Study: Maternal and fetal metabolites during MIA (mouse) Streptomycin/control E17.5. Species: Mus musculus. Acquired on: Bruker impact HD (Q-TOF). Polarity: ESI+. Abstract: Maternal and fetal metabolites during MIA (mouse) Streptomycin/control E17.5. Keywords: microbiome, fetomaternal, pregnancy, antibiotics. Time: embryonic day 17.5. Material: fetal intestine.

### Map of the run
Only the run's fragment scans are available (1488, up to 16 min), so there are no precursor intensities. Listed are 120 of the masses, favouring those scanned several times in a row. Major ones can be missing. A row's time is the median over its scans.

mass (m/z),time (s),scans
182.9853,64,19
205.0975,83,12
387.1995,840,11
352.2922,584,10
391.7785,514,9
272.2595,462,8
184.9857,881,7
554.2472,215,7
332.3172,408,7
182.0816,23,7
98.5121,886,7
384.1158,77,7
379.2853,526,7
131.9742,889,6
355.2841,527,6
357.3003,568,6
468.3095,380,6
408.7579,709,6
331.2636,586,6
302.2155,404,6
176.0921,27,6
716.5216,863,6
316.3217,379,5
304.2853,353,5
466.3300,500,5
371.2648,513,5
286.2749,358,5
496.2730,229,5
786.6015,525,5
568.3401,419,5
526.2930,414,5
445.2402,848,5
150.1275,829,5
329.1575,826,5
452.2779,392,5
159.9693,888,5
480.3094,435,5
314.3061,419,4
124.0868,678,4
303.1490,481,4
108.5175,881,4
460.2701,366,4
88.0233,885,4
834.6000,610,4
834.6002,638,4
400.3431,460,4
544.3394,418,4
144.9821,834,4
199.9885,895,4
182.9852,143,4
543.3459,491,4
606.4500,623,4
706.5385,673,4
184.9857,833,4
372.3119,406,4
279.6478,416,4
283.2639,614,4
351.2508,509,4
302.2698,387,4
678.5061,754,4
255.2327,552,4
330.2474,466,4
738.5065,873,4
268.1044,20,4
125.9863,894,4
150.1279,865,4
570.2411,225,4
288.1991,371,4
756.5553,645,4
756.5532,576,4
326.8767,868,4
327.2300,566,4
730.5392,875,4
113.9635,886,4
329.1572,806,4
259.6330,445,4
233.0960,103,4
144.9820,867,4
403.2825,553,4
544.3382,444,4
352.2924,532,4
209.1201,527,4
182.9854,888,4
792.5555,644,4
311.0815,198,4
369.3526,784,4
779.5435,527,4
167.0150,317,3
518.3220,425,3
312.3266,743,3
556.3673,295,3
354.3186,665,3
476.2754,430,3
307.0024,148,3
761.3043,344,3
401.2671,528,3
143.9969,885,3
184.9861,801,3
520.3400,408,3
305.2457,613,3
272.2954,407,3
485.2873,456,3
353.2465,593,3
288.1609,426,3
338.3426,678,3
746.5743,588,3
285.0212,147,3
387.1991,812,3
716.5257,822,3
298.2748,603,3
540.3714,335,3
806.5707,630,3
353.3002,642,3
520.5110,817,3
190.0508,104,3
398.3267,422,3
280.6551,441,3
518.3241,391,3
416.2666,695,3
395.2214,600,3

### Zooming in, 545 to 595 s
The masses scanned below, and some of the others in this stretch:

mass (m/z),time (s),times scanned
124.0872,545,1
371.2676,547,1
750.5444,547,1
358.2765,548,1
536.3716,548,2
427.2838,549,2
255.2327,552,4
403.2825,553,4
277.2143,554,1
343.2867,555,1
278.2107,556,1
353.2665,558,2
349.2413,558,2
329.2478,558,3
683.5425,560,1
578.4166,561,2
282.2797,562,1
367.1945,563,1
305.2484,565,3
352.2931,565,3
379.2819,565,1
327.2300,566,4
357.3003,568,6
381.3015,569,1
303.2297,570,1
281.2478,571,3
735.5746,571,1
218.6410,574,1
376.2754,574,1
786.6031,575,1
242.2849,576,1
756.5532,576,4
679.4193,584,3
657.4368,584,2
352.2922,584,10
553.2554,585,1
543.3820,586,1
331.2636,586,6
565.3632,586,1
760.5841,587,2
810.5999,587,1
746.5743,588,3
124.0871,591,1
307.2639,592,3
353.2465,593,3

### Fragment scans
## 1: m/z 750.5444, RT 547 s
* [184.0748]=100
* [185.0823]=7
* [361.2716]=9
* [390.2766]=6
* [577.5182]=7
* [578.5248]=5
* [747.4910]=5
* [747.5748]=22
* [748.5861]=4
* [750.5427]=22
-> C43H77NO7P+; most likely C43H76NO7P as [M+H]+. No structure assigned. Confidence 0.76.
Peak assignments:
184.0748 C12H10NO+
390.2766 C20H41NO4P+
577.5182 C37H69O4+
750.5427 C43H77NO7P+ precursor

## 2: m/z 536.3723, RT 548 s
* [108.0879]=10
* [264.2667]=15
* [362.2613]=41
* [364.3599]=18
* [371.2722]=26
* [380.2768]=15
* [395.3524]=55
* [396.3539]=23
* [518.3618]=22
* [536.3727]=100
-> Level 3: LPE 22:1 | C27H54NO7P | [M+H]+.
Peak assignments:
371.2722 C21H40O3P+
395.3524 C25H47O3+
518.3618 C27H53NO6P+
536.3727 C27H55NO7P+ precursor

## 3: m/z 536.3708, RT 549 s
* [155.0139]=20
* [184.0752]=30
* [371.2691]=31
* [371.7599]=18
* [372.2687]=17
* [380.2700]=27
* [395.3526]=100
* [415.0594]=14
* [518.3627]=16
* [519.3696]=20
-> Tentative composition C27H55NO7P+. Confidence 0.88.
Peak assignments:
184.0752 C12H10NO+
395.3526 C25H47O3+

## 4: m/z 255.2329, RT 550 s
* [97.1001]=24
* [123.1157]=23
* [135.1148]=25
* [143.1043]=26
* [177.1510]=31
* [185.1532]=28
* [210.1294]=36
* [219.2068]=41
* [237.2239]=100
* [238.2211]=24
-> Tentative composition C16H31O2+.

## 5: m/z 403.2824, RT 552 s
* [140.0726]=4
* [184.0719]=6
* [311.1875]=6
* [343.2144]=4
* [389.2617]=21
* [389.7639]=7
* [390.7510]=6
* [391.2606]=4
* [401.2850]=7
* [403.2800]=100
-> Tentative composition C23H40NaO4+. Another ion of the same compound would help confirm this.

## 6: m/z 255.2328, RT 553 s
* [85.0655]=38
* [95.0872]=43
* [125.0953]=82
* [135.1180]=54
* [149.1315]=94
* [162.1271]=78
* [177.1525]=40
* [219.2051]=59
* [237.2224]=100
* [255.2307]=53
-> Tentative composition C16H31O2+.

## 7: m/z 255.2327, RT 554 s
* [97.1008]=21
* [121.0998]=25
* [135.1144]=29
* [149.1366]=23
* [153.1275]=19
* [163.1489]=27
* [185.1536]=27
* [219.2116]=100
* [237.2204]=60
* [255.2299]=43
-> Ion formula C16H31O2+; adduct and structure open. Confidence 0.99.
Peak assignments:
97.1008 C7H13+
153.1275 C10H17O+
185.1536 C11H21O2+
219.2116 C16H27+
237.2204 C16H29O+
255.2299 C16H31O2+ precursor

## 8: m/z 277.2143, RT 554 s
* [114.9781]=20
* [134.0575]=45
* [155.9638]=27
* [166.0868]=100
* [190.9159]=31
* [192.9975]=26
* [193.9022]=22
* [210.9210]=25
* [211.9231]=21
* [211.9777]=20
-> Ion formula C16H30NaO2+; adduct and structure open. Another ion of the same compound would help confirm this. Some main peaks are unassigned, so the spectrum may be mixed.

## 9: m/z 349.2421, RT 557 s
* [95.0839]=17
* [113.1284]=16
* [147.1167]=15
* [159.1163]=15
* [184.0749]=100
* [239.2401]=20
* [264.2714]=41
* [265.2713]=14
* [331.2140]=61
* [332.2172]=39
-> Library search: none. No confident formula. By mass alone: 147.1167 C11H15+.

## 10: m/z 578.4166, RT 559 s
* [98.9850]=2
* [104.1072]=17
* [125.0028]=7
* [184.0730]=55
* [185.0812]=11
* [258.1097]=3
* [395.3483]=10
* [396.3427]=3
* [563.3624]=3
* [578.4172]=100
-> LPC 22:1, C30H60NO7P, [M+H]+; lysophosphatidylcholine by its class-specific fragments. Double-bond position and branching are not determined.
Peak assignments:
98.9850 H4O4P+
104.1072 C5H14NO+
184.0730 C5H15NO4P+
185.0812 C9H13O4+
258.1097 C8H21NO6P+
578.4172 C30H61NO7P+ precursor

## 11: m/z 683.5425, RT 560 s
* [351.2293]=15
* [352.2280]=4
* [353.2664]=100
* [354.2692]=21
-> Ion formula C38H76NaO8+; adduct and structure open. Confidence 0.95.
Peak assignments:
353.2664 C19H38NaO4+

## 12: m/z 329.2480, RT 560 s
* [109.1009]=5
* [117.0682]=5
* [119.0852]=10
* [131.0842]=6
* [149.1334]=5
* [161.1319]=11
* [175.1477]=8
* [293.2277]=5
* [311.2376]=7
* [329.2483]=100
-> Ion formula C22H33O2+; adduct and structure open. Confidence 1.00.
Peak assignments:
109.1009 C8H13+
119.0852 C9H11+
149.1334 C11H17+
161.1319 C12H17+
175.1477 C13H19+
311.2376 C22H31O+
329.2483 C22H33O2+ precursor

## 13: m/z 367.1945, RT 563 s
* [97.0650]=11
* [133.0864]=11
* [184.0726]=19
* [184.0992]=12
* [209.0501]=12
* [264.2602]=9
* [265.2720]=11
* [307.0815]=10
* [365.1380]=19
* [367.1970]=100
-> The ion at 184.0992 would be the monomer if this is a proton-bound dimer. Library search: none. No confident formula. By mass alone: 133.0864 C6H13O3+, 97.0650 C6H9O+.

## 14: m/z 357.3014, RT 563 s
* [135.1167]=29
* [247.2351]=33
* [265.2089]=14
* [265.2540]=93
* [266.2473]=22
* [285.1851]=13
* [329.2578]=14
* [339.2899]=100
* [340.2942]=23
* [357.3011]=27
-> Ion formula C21H41O4+; adduct and structure open.

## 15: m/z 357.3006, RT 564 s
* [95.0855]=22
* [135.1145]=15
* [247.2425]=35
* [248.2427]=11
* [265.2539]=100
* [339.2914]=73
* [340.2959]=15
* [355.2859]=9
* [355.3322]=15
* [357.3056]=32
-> Ion formula C21H41O4+; adduct and structure open.

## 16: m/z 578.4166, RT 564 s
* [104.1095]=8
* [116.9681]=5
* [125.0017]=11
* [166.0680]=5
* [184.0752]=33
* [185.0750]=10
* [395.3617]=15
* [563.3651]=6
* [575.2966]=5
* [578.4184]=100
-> Tentative composition C30H61NO7P+. A better scan would help confirm this.

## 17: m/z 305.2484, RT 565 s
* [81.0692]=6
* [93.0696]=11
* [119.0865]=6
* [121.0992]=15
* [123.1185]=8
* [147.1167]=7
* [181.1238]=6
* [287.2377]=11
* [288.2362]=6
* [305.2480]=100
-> Ion formula C20H33O2+; adduct and structure open.

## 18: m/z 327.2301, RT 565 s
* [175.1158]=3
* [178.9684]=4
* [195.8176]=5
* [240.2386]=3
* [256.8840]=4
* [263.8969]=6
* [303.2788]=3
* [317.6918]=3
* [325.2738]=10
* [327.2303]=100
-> Ion formula C20H32NaO2+; adduct and structure open. Another ion of the same compound would help confirm this.

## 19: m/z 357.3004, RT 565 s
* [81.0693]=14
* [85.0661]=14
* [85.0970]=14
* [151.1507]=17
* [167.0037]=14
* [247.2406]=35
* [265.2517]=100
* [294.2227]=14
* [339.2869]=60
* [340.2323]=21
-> C21H41O4+; most likely C21H40O4 as [M+H]+. No structure assigned.

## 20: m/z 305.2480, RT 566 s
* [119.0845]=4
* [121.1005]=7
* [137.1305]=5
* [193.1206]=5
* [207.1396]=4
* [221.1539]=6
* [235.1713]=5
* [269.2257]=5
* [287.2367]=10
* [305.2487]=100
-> Ion formula C20H33O2+; adduct and structure open. Confidence 1.00.
Peak assignments:
119.0845 C9H11+
121.1005 C9H13+
221.1539 C14H21O2+
269.2257 C20H29+
287.2367 C20H31O+
305.2487 C20H33O2+ precursor

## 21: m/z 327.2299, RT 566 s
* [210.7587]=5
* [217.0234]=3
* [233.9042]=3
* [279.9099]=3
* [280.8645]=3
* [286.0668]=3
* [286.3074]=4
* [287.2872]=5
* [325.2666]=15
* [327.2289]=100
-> Ion formula C20H32NaO2+; adduct and structure open. Another ion of the same compound would help confirm this.

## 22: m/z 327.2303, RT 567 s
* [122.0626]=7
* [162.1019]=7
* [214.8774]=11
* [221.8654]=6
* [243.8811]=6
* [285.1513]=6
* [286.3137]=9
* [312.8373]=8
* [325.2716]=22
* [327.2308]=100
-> Ion formula C20H32NaO2+; adduct and structure open. Another ion of the same compound would help confirm this.

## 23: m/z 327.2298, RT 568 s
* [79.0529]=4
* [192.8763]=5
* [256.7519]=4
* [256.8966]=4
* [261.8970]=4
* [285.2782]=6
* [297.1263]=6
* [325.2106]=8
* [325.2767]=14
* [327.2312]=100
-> Ion formula C20H32NaO2+; adduct and structure open. Another ion of the same compound would help confirm this.

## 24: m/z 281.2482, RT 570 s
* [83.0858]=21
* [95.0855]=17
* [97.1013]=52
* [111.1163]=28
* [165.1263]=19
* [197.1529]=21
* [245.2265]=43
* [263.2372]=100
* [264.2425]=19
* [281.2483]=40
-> Ion formula C18H33O2+; adduct and structure open. Confidence 1.00.
Peak assignments:
83.0858 C6H11+
95.0855 C7H11+
97.1013 C7H13+
111.1163 C8H15+
165.1263 C11H17O+
197.1529 C12H21O2+
245.2265 C18H29+
263.2372 C18H31O+
281.2483 C18H33O2+ precursor

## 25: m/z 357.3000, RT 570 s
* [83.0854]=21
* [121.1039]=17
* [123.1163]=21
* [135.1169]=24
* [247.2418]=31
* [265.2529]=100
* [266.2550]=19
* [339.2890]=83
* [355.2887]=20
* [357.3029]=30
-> C21H41O4+; most likely C21H40O4 as [M+H]+. No structure assigned. Confidence 0.94.
Peak assignments:
83.0854 C6H11+
123.1163 C9H15+
135.1169 C10H15+
247.2418 C18H31+
265.2529 C18H33O+
339.2890 C21H39O3+
357.3029 C21H41O4+ precursor

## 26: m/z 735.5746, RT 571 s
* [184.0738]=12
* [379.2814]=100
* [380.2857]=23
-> Appears at about the same time as scan 19, and together they fit one molecule, C21H40O4, as [M+H]+ there and [2M+Na]+ here. The ion is then C42H80NaO8+.
Peak assignments:
379.2814 C21H40NaO4+

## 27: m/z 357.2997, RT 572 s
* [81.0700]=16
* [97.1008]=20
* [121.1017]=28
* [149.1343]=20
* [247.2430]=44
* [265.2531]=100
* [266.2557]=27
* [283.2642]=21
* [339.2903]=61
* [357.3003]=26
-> C21H41O4+; most likely C21H40O4 as [M+H]+. No structure assigned. Confidence 0.96. Class: Glycerolipids.
Peak assignments:
81.0700 C6H9+
97.1008 C7H13+
121.1017 C9H13+
265.2531 C18H33O+
283.2642 C18H35O2+
339.2903 C21H39O3+
357.3003 C21H41O4+ precursor

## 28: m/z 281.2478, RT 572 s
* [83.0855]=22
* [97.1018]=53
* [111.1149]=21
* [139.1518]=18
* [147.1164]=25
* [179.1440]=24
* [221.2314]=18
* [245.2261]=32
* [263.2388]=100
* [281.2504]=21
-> Ion formula C18H33O2+; adduct and structure open.

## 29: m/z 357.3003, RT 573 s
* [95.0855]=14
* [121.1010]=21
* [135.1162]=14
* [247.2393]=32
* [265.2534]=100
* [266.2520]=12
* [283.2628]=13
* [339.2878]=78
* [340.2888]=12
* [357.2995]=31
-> C21H41O4+; most likely C21H40O4 as [M+H]+. No structure assigned. Confidence 0.97.
Peak assignments:
95.0855 C7H11+
121.1010 C9H13+
135.1162 C10H15+
265.2534 C18H33O+
283.2628 C18H35O2+
339.2878 C21H39O3+
357.2995 C21H41O4+ precursor

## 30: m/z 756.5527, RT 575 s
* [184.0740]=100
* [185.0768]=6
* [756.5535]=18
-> Level 3: PC 34:3 | C42H78NO8P | [M+H]+. Sum composition; the individual chains are not resolved.
Peak assignments:
184.0740 C5H15NO4P+
756.5535 C42H79NO8P+ precursor

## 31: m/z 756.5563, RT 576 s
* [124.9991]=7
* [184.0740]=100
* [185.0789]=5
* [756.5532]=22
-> Fragments are those of a phosphatidylcholine. Mass fits PC 34:3, C42H78NO8P, as [M+H]+.
Peak assignments:
124.9991 C2H6O4P+
184.0740 C5H15NO4P+
756.5532 C42H79NO8P+ precursor

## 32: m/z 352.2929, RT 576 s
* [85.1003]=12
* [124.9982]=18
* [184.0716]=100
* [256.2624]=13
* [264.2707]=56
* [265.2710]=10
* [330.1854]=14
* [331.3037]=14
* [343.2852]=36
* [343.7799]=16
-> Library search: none. No confident formula.

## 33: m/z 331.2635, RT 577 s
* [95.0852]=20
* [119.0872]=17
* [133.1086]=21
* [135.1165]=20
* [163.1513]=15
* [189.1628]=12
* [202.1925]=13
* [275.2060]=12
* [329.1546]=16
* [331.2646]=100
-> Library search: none. No confident formula. By mass alone: 135.1165 C10H15+, 95.0852 C7H11+.

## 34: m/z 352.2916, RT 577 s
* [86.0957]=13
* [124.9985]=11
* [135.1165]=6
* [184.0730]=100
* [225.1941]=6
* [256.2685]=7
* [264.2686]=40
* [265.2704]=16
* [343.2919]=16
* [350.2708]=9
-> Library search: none. No confident formula. By mass alone: 135.1165 C10H15+, 86.0957 C5H12N+.

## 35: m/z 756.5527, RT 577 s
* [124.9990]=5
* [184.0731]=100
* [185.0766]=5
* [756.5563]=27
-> PC 34:3, C42H78NO8P, [M+H]+; phosphatidylcholine by its class-specific fragments.
Peak assignments:
124.9990 C2H6O4P+
184.0731 C5H15NO4P+
756.5563 C42H79NO8P+ precursor

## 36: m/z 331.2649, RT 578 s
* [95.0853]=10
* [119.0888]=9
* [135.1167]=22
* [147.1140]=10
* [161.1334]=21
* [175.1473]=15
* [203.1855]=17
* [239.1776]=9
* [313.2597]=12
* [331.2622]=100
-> Ion formula C22H35O2+; adduct and structure open. A better scan would help confirm this.

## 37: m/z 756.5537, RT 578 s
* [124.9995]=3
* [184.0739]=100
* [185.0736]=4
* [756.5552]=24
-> [M+H]+ of PC 34:3, C42H78NO8P (rule-based lipid annotation).
Peak assignments:
184.0739 C5H15NO4P+
756.5552 C42H79NO8P+ precursor

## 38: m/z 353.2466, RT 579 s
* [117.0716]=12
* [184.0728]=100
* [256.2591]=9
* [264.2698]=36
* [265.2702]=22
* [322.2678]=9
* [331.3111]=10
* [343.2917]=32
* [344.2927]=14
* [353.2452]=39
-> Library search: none. No confident formula.

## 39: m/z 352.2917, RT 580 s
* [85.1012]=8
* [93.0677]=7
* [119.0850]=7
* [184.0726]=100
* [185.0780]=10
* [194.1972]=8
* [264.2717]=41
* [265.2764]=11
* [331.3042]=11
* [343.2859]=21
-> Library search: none. No confident formula. By mass alone: 119.0850 C9H11+, 85.1012 C6H13+.

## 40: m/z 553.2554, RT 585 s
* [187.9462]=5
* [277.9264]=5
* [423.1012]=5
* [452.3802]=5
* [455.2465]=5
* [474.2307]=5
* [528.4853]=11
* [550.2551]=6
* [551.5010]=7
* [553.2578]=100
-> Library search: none. No confident formula.

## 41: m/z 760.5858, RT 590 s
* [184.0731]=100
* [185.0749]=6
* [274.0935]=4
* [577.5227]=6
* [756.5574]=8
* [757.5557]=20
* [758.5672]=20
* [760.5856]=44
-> phosphatidylcholine; PC 34:1; C42H82NO8P; [M+H]+.
Peak assignments:
184.0731 C5H15NO4P+
760.5856 C42H83NO8P+ precursor

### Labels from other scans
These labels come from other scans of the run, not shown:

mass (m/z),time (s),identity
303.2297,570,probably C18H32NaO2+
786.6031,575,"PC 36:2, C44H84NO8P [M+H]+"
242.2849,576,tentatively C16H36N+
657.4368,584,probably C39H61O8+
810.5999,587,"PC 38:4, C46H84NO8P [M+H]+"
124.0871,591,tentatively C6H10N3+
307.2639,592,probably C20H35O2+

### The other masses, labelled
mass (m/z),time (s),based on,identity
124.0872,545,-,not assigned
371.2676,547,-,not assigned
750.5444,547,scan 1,probably C43H76NO7P [M+H]+
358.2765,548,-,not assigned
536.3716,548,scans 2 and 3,"LPE 22:1, C27H54NO7P [M+H]+"
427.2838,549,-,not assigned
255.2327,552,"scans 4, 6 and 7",tentatively C16H31O2+
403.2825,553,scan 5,tentatively C23H40NaO4+
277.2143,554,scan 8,probably C16H30NaO2+ (the spectrum may be mixed)
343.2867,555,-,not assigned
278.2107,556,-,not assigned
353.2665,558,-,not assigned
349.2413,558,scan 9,not assigned
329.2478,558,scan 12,C22H33O2+
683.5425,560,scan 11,C38H76NaO8+
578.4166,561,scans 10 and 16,"LPC 22:1, C30H60NO7P [M+H]+"
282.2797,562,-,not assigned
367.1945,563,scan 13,not assigned
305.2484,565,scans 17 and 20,probably C20H33O2+
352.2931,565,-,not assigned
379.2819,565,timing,probably [M+Na]+ of the molecule that gives 357.3003 (C21H40O4)
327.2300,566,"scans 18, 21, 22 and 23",probably C20H32NaO2+
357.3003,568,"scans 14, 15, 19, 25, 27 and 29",probably C21H40O4 [M+H]+
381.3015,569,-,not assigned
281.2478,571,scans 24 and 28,C18H33O2+
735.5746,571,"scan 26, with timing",probably [2M+Na]+ of the molecule that gives 357.3003 (C21H40O4)
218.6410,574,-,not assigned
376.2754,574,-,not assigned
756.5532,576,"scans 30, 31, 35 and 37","PC 34:3, C42H78NO8P [M+H]+"
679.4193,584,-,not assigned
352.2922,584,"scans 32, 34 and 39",not assigned
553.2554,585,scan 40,not assigned
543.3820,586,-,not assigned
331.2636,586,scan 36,probably C22H35O2+
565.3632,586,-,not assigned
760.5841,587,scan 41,"PC 34:1, C42H82NO8P [M+H]+"
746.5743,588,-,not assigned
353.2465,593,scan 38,not assigned

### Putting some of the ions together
- At 568 s, 3 masses probably come from one molecule, C21H40O4: 357.3003 [M+H]+, 379.2819 [M+Na]+ and 735.5746 [2M+Na]+.